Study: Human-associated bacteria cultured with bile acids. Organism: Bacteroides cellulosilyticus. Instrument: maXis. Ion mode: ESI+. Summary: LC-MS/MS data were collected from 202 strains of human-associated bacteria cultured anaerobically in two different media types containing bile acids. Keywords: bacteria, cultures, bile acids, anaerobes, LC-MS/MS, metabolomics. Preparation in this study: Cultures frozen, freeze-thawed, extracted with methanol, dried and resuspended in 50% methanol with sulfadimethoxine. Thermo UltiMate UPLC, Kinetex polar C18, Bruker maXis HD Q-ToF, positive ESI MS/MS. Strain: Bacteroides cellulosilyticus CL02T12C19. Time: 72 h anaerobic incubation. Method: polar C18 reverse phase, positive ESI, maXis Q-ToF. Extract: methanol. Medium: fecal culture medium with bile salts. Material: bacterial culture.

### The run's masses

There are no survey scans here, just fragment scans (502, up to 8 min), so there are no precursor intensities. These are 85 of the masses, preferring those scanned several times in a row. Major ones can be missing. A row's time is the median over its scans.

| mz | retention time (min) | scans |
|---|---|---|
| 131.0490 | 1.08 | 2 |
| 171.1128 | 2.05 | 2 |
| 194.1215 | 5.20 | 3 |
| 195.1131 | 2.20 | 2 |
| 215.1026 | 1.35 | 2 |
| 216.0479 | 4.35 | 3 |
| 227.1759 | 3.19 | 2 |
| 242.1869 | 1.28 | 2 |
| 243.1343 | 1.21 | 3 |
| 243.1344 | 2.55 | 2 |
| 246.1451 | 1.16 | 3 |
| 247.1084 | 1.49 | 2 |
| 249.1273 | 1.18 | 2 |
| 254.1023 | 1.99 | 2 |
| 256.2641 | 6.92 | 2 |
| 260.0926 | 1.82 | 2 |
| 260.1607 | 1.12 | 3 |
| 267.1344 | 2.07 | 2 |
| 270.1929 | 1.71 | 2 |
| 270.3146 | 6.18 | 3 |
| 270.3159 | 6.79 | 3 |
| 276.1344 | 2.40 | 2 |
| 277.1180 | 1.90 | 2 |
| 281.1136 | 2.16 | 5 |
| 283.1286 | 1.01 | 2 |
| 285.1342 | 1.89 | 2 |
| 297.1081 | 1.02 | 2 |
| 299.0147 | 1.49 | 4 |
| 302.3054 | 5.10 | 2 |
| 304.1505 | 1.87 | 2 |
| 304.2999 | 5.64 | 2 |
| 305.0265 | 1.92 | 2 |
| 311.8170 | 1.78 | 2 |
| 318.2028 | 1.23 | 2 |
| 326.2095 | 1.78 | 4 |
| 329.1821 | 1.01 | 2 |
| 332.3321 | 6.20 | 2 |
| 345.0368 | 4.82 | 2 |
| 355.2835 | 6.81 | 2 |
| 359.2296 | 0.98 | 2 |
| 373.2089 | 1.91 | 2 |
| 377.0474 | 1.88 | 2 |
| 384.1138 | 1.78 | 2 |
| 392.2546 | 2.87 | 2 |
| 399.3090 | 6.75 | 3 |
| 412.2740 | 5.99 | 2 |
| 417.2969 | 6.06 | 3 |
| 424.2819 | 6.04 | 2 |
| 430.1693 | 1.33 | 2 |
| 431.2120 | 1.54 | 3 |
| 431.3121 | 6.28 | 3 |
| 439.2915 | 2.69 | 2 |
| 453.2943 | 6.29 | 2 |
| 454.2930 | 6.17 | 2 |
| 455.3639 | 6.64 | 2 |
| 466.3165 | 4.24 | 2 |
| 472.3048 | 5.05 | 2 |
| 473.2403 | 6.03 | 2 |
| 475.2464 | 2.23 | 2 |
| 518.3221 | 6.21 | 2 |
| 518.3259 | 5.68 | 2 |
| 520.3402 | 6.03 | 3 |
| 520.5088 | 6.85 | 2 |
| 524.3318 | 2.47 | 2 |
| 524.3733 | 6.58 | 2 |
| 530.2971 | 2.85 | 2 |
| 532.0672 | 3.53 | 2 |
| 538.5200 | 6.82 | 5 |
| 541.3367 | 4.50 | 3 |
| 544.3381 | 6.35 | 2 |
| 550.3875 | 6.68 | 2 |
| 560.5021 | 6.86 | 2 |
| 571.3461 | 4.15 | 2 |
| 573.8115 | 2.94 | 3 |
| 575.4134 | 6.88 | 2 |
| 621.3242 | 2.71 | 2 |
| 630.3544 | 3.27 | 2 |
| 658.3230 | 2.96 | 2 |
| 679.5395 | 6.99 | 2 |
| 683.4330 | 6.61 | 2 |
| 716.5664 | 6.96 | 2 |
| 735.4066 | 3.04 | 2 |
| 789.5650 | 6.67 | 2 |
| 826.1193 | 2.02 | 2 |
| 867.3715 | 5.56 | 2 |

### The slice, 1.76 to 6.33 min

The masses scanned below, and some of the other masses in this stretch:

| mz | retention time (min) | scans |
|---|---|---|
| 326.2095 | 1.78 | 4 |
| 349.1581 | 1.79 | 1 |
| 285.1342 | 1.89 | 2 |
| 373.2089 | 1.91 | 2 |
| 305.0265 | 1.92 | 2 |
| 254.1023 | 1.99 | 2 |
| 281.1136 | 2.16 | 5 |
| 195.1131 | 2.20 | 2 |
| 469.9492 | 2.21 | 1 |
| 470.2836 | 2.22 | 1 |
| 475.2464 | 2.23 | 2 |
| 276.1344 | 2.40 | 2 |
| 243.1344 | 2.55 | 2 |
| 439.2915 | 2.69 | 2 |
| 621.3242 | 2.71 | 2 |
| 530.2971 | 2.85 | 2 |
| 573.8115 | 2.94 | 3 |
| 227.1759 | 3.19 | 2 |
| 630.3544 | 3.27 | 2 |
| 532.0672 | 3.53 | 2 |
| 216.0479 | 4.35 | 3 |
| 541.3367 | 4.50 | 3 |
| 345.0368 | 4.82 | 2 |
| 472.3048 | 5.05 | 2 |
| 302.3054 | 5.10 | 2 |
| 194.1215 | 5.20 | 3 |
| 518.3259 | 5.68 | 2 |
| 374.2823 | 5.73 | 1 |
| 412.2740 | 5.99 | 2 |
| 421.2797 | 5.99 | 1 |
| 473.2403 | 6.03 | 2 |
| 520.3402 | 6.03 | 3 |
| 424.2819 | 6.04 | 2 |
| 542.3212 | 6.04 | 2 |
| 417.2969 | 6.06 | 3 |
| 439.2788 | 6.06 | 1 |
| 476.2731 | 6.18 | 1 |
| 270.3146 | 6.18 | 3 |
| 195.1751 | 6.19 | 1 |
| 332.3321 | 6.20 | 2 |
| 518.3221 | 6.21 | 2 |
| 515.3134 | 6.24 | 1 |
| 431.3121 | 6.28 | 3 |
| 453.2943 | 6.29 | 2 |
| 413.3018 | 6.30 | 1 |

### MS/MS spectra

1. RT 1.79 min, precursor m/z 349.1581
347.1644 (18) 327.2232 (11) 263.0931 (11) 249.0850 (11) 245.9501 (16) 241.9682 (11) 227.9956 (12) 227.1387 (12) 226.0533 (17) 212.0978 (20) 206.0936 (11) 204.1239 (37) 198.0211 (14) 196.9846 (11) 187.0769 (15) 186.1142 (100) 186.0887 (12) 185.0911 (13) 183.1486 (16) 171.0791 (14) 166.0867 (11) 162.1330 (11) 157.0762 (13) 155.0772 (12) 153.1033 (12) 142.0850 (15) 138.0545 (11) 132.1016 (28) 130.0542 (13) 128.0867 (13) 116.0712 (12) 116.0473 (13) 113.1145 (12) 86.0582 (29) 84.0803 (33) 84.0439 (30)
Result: By mass alone: 157.0762 C10H9N2+, 138.0545 C7H8NO2+, 132.1016 C6H14NO2+, 84.0803 C5H10N+, 84.0439 C4H6NO+. Formula: undetermined. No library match.

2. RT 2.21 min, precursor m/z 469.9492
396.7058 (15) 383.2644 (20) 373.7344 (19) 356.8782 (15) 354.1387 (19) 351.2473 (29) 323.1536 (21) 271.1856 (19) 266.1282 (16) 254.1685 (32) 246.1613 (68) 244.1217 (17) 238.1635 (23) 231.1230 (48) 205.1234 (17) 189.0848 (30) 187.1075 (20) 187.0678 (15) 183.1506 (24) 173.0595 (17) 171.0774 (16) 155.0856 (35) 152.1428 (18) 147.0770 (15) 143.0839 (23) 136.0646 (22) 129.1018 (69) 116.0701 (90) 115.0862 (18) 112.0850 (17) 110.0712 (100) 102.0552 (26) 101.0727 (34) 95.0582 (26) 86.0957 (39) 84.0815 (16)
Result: By mass alone: 155.0856 C12H11+, 152.1428 C10H18N+, 129.1018 C6H13N2O+, 116.0701 C5H10NO2+, 115.0862 C5H11N2O+, 110.0712 C5H8N3+, 102.0552 C4H8NO2+, 86.0957 C5H12N+. Formula: undetermined. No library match.

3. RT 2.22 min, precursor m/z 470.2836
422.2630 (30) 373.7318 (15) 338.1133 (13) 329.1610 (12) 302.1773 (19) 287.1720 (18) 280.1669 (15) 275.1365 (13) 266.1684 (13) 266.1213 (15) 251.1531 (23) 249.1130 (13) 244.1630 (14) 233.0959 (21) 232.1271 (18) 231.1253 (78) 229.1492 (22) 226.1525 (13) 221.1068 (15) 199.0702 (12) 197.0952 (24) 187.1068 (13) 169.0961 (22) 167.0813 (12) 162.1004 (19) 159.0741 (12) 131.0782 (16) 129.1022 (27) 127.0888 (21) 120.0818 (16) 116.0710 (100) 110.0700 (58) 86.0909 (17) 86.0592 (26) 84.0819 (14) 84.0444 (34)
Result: By mass alone: 167.0813 C8H11N2O2+, 129.1022 C6H13N2O+, 116.0710 C5H10NO2+, 86.0592 C4H8NO+, 84.0444 C4H6NO+. Formula: undetermined. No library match.

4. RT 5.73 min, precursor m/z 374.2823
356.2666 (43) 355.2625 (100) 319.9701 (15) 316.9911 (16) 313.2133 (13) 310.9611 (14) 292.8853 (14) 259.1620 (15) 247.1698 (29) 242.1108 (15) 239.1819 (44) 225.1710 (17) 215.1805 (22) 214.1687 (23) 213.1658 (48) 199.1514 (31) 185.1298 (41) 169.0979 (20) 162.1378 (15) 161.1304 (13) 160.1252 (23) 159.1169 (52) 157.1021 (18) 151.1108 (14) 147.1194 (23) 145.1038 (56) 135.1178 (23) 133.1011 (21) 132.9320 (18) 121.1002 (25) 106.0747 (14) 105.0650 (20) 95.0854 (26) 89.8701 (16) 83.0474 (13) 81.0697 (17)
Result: By mass alone: 159.1169 C12H15+, 133.1011 C10H13+, 121.1002 C9H13+, 105.0650 C3H9N2O2+, 95.0854 C7H11+, 81.0697 C6H9+. Formula: undetermined. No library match.

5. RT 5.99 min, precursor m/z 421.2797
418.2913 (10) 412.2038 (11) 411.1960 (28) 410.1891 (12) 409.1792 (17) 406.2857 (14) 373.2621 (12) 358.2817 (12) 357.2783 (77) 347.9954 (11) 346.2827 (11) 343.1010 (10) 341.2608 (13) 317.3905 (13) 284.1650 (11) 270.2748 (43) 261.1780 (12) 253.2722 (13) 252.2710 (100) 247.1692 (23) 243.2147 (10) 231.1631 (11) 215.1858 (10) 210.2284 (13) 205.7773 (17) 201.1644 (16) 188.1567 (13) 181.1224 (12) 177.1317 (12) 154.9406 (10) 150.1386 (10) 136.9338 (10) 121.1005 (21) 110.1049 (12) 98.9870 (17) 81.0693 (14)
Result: By mass alone: 121.1005 C9H13+, 81.0693 C6H9+. Formula: undetermined. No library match.

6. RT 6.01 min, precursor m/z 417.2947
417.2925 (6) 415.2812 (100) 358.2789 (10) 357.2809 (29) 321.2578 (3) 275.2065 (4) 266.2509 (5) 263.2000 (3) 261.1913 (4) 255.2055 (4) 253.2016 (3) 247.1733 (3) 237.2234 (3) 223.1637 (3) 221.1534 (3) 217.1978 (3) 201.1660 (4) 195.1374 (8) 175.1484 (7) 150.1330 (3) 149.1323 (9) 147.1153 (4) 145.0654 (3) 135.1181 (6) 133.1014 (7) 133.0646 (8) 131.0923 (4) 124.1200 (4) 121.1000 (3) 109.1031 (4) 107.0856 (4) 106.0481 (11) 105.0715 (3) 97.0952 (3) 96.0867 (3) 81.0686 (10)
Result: Ion formula probably C21H41N2O6+. This scan alone may not settle the call.

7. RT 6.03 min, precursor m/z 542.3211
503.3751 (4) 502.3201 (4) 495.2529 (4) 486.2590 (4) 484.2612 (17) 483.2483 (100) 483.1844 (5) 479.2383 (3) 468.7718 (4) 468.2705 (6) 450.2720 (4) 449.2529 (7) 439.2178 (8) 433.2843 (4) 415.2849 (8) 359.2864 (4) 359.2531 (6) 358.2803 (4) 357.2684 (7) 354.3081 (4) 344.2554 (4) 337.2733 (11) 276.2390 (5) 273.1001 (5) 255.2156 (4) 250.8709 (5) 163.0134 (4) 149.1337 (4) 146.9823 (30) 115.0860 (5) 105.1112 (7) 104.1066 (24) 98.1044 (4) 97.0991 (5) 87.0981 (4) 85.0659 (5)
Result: A weak lead: LPC 18:2, C26H50NO7P, [M+Na]+. Confidence 0.59.
Peaks: 104.1066 = C5H14NO+; 146.9823 = C2H5NaO4P+; 163.0134 = C3H9NaO4P+; 337.2733 = C21H37O3+; 483.2483 = C23H41NaO7P+ (C3H9N lost)

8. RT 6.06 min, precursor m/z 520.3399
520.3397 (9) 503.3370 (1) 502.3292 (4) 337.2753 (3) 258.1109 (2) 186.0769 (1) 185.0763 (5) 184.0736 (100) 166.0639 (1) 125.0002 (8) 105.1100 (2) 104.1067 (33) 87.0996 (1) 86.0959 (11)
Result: Comes out with scan 7, and together they fit one molecule, C26H50NO7P, as [M+Na]+ there and [M+H]+ here. LPC 18:2, C26H50NO7P, [M+H]+; lysophosphatidylcholine by its class-specific fragments.
Peaks: 86.0959 = C5H12N+; 104.1067 = C5H14NO+; 125.0002 = C2H6O4P+; 184.0736 = C5H15NO4P+; 520.3397 = C26H51NO7P+ precursor

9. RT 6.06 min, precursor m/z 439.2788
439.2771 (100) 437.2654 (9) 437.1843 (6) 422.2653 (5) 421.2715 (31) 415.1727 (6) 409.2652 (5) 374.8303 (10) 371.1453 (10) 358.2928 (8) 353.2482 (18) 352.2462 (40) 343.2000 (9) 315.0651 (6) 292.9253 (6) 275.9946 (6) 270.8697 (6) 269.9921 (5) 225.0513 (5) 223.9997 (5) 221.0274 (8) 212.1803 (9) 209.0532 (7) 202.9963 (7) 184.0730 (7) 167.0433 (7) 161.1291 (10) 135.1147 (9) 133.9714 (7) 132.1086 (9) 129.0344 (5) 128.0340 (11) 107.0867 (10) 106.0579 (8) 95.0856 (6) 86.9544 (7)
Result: Ion formula probably C21H40N2NaO6+. This scan alone may not settle the call.

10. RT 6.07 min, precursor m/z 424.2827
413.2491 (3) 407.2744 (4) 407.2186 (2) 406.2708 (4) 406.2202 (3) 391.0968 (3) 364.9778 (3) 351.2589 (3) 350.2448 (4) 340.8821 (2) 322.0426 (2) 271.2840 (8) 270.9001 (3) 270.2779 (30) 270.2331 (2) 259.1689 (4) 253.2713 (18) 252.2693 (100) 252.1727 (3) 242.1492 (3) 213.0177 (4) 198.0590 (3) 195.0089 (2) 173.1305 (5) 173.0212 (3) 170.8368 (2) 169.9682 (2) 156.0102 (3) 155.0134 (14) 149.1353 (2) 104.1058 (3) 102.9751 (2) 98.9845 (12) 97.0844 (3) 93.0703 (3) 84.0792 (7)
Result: Ion formula probably C20H43NO6P+. This scan alone may not settle the call.

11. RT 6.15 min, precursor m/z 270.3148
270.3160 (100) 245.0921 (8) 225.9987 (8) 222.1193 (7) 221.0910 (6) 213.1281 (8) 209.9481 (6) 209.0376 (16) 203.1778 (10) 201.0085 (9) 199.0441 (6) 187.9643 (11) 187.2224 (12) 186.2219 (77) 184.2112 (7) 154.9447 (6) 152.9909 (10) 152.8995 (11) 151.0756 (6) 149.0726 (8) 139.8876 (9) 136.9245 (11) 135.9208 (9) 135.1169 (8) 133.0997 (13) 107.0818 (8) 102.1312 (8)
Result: Ion formula C18H40N+; adduct and structure open. This scan alone may not settle the call.

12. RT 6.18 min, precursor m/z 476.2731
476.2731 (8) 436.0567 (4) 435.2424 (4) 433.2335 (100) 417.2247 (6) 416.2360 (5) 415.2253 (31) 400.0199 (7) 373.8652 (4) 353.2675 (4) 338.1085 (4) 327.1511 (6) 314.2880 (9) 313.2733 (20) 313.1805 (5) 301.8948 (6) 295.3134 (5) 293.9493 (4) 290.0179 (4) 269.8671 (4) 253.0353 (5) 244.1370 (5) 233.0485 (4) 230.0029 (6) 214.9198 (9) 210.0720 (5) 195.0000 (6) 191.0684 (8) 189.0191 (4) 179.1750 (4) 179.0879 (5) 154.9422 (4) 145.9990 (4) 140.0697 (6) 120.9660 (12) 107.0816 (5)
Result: Likely the lipid LPE 16:0 (C21H44NO7P, [M+Na]+). Confidence 0.74.
Peaks: 140.0697 = C7H10NO2+; 145.9990 = C4H5NO3P+; 313.2733 = C19H37O3+ (C2H7NNaO4P lost); 433.2335 = C19H39NaO7P+ (C2H5N lost); 476.2731 = C21H44NNaO7P+ precursor

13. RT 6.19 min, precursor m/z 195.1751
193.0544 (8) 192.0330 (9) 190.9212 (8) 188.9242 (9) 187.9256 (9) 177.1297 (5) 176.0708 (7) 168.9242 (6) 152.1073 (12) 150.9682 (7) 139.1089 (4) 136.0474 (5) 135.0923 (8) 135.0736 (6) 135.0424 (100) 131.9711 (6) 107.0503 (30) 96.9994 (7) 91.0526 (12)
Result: Ion formula C13H23O+; adduct and structure open. This scan alone may not settle the call. Much of the strong signal is not assigned to this ion.

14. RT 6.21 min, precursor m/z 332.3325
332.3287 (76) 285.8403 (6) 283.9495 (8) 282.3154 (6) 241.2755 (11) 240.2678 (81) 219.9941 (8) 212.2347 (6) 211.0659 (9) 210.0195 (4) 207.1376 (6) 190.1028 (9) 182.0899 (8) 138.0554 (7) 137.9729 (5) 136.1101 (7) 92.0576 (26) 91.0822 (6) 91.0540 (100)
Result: Likely Benzyl-dimethyl-tetradecylammonium, CCCCCCCCCCCCCC[N+](C)(C)Cc1ccccc1 or a close isomer (C23H42N, [M]+). Confidence 0.83. Likely class: Benzene and substituted derivatives. This scan alone may not settle the call.
Chance of each structure for C23H42N [M]+: Benzyl-dimethyl-tetradecylammonium, CCCCCCCCCCCCCC[N+](C)(C)Cc1ccccc1: 0.35; benzyl-dodecyl-methyl-propylazanium, CCCCCCCCCCCC[N+](C)(CCC)Cc1ccccc1: 0.03; something else: 0.62
Peaks: 91.0540 = C7H7+; 240.2678 = C16H34N+ (C7H8 lost); 282.3154 = C19H40N+ (C4H2 lost); 332.3287 = C23H42N+ precursor

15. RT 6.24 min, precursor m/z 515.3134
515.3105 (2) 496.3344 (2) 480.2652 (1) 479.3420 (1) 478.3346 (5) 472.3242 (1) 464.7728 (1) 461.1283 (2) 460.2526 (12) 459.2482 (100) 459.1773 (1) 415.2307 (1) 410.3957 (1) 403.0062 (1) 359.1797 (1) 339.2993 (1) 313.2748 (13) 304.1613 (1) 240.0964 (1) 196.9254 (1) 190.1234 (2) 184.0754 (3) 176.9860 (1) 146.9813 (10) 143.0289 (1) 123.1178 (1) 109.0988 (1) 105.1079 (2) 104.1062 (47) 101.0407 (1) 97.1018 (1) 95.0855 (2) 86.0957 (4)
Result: Precursor loses C4H8 to 459.2482. By mass alone: 104.1062 C5H14NO+. Formula: undetermined. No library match.

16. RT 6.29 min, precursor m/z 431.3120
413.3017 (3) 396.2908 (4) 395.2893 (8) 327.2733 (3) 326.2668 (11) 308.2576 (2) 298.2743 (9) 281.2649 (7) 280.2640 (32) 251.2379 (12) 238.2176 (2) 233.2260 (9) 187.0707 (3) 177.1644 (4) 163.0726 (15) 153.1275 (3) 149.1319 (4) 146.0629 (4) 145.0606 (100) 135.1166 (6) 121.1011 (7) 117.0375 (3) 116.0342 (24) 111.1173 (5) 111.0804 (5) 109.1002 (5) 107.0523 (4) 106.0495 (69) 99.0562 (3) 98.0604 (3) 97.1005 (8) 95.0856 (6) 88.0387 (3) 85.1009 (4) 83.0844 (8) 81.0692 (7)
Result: [M+H]+ of C22H42N2O6; a weak lead is N-3-hydroxy-13-methyl-hexadecanoyl glycyl-serine, CC(C)CCCCCCCCCCCC(O)CC(=O)NCC(=O)NC(CO)C(=O)O or something close to it. Confidence 0.63. Likely class: Carboxylic acids and derivatives.
Peaks: 81.0692 = C6H9+; 83.0844 = C6H11+; 85.1009 = C6H13+; 95.0856 = C7H11+; 97.1005 = C7H13+; 106.0495 = C3H8NO3+; 109.1002 = C8H13+; 111.0804 = C7H11O+; 111.1173 = C8H15+; 116.0342 = C4H6NO3+; 121.1011 = C9H13+; 135.1166 = C10H15+; 145.0606 = C5H9N2O3+; 177.1644 = C13H21+; 233.2260 = C17H29+ (C5H14N2O6 lost); 280.2640 = C18H34NO+ (C4H9NO5 lost); 298.2743 = C18H36NO2+ (C4H7NO4 lost); 326.2668 = C19H36NO3+ (C3H7NO3 lost); 395.2893 = C22H39N2O4+ (2 H2O lost)

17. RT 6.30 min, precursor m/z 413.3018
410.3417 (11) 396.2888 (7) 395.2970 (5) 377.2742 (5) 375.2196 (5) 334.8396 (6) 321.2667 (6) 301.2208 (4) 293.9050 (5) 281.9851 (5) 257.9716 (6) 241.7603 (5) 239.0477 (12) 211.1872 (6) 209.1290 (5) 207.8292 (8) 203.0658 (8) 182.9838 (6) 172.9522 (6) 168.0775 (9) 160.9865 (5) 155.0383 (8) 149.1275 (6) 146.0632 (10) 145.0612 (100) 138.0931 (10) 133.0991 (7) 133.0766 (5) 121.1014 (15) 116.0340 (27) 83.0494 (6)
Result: Ion formula probably C22H41N2O5+. This ion alone may not settle the call. Confidence 0.74.
Peaks: 83.0494 = C5H7O+; 116.0340 = C4H6NO3+; 121.1014 = C9H13+; 133.0766 = C8H9N2+; 145.0612 = C5H9N2O3+; 149.1275 = C6H17N2O2+; 203.0658 = C7H11N2O5+

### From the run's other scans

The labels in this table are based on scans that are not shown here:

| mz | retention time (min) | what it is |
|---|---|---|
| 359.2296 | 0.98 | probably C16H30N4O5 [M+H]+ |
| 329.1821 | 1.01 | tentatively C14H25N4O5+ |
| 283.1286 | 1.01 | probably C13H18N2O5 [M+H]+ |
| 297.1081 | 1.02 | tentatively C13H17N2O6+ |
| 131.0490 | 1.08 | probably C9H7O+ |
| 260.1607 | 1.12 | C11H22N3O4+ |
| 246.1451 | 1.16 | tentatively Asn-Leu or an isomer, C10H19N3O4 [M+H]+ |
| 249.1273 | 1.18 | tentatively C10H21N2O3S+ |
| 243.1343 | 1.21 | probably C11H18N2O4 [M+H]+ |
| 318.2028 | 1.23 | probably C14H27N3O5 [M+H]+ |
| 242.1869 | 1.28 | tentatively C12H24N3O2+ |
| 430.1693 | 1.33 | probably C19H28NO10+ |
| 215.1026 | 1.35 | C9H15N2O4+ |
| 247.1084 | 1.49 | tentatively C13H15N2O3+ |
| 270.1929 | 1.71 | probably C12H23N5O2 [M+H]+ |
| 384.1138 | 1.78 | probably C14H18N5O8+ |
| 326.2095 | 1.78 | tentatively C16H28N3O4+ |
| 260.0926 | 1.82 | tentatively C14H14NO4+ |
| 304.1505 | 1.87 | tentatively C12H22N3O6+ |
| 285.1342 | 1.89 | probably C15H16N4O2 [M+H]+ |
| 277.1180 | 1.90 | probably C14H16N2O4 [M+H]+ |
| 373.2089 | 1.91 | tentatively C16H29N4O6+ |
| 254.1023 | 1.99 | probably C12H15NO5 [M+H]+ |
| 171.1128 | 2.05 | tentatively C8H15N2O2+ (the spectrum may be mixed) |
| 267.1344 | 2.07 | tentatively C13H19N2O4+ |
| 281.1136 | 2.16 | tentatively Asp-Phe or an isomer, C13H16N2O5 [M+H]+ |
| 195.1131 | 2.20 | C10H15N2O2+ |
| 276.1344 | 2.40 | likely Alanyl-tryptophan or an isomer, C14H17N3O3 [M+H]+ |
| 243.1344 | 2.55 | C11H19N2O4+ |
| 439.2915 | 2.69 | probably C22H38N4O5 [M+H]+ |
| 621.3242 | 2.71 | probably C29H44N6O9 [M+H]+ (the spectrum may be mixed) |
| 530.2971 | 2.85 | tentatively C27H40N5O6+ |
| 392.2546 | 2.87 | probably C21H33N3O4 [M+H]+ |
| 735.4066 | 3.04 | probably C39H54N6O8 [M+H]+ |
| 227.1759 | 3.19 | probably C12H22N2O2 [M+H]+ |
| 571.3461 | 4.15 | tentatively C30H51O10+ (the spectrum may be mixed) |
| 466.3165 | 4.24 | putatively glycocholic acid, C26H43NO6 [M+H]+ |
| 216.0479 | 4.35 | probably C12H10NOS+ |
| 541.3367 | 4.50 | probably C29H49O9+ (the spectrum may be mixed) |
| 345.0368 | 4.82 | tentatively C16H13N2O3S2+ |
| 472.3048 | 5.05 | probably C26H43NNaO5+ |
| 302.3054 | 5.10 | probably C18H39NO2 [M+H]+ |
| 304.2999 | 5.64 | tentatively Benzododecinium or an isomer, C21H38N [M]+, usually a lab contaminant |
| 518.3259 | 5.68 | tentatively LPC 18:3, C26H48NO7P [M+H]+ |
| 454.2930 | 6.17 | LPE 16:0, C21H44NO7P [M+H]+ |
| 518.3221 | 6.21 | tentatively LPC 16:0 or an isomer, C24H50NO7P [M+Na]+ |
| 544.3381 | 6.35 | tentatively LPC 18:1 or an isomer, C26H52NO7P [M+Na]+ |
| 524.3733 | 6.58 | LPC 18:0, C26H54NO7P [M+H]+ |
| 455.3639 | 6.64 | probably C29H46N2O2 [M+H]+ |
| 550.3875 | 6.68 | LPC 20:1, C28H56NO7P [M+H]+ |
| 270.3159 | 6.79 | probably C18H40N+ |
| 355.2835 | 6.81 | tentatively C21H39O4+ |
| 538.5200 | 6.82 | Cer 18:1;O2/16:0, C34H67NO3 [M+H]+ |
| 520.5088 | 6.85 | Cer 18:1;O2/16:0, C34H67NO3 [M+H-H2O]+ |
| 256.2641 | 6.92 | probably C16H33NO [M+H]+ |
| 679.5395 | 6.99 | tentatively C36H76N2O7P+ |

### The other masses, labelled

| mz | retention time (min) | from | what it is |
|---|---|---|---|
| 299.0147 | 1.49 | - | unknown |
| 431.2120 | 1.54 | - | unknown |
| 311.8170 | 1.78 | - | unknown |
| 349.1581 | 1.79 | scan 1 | unknown |
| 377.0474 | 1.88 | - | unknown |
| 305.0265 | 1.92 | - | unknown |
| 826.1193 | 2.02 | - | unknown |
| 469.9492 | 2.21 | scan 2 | unknown |
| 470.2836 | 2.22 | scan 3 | unknown |
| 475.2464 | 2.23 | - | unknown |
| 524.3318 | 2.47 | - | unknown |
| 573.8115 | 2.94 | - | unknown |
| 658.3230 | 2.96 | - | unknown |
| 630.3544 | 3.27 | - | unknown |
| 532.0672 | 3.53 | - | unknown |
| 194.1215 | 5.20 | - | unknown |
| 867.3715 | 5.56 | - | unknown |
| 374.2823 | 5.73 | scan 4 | unknown |
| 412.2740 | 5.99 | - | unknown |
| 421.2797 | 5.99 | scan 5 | unknown |
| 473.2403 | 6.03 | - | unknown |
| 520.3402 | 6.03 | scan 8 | LPC 18:2, C26H50NO7P [M+H]+ |
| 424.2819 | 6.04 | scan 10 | tentatively C20H43NO6P+ |
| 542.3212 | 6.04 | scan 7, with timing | probably [M+Na]+ of the molecule that gives 520.3402 (LPC 18:2) |
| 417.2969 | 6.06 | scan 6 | tentatively C21H41N2O6+ |
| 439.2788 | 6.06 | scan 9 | tentatively C21H40N2NaO6+ |
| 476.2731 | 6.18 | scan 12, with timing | probably [M+Na]+ of the molecule that gives 454.2930 (LPE 16:0) |
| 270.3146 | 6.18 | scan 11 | probably C18H40N+ |
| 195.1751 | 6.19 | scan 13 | probably C13H23O+ (the spectrum may be mixed) |
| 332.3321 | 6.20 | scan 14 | likely Benzyl-dimethyl-tetradecylammonium or an isomer, C23H42N [M]+, usually a lab contaminant |
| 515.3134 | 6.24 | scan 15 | unknown |
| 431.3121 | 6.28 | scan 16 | tentatively N-3-hydroxy-13-methyl-hexadecanoyl glycyl-serine or an isomer, C22H42N2O6 [M+H]+ |
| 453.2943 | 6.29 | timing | probably [M+Na]+ of the molecule that gives 431.3121 (C22H42N2O6) |
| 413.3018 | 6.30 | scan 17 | tentatively C22H41N2O5+ |
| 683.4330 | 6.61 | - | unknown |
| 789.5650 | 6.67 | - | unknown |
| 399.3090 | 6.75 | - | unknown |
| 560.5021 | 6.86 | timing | probably [M+Na]+ of the molecule that gives 538.5200 (Cer 18:1;O2/16:0) |
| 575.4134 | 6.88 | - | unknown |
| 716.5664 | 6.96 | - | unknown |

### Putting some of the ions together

- At 6.03 min, 2 masses probably come from one molecule, LPC 18:2 (C26H50NO7P): 520.3402 [M+H]+ and 542.3212 [M+Na]+.
- At 6.17 min, 2 masses probably come from one molecule, LPE 16:0 (C21H44NO7P): 454.2930 [M+H]+ and 476.2731 [M+Na]+.
- At 6.28 min, 2 masses probably come from one molecule, tentatively N-3-hydroxy-13-methyl-hexadecanoyl glycyl-serine or an isomer (C22H42N2O6): 431.3121 [M+H]+ and 453.2943 [M+Na]+.
- At 6.82 min, 2 masses probably come from one molecule, Cer 18:1;O2/16:0 (C34H67NO3): 538.5200 [M+H]+ and 560.5021 [M+Na]+.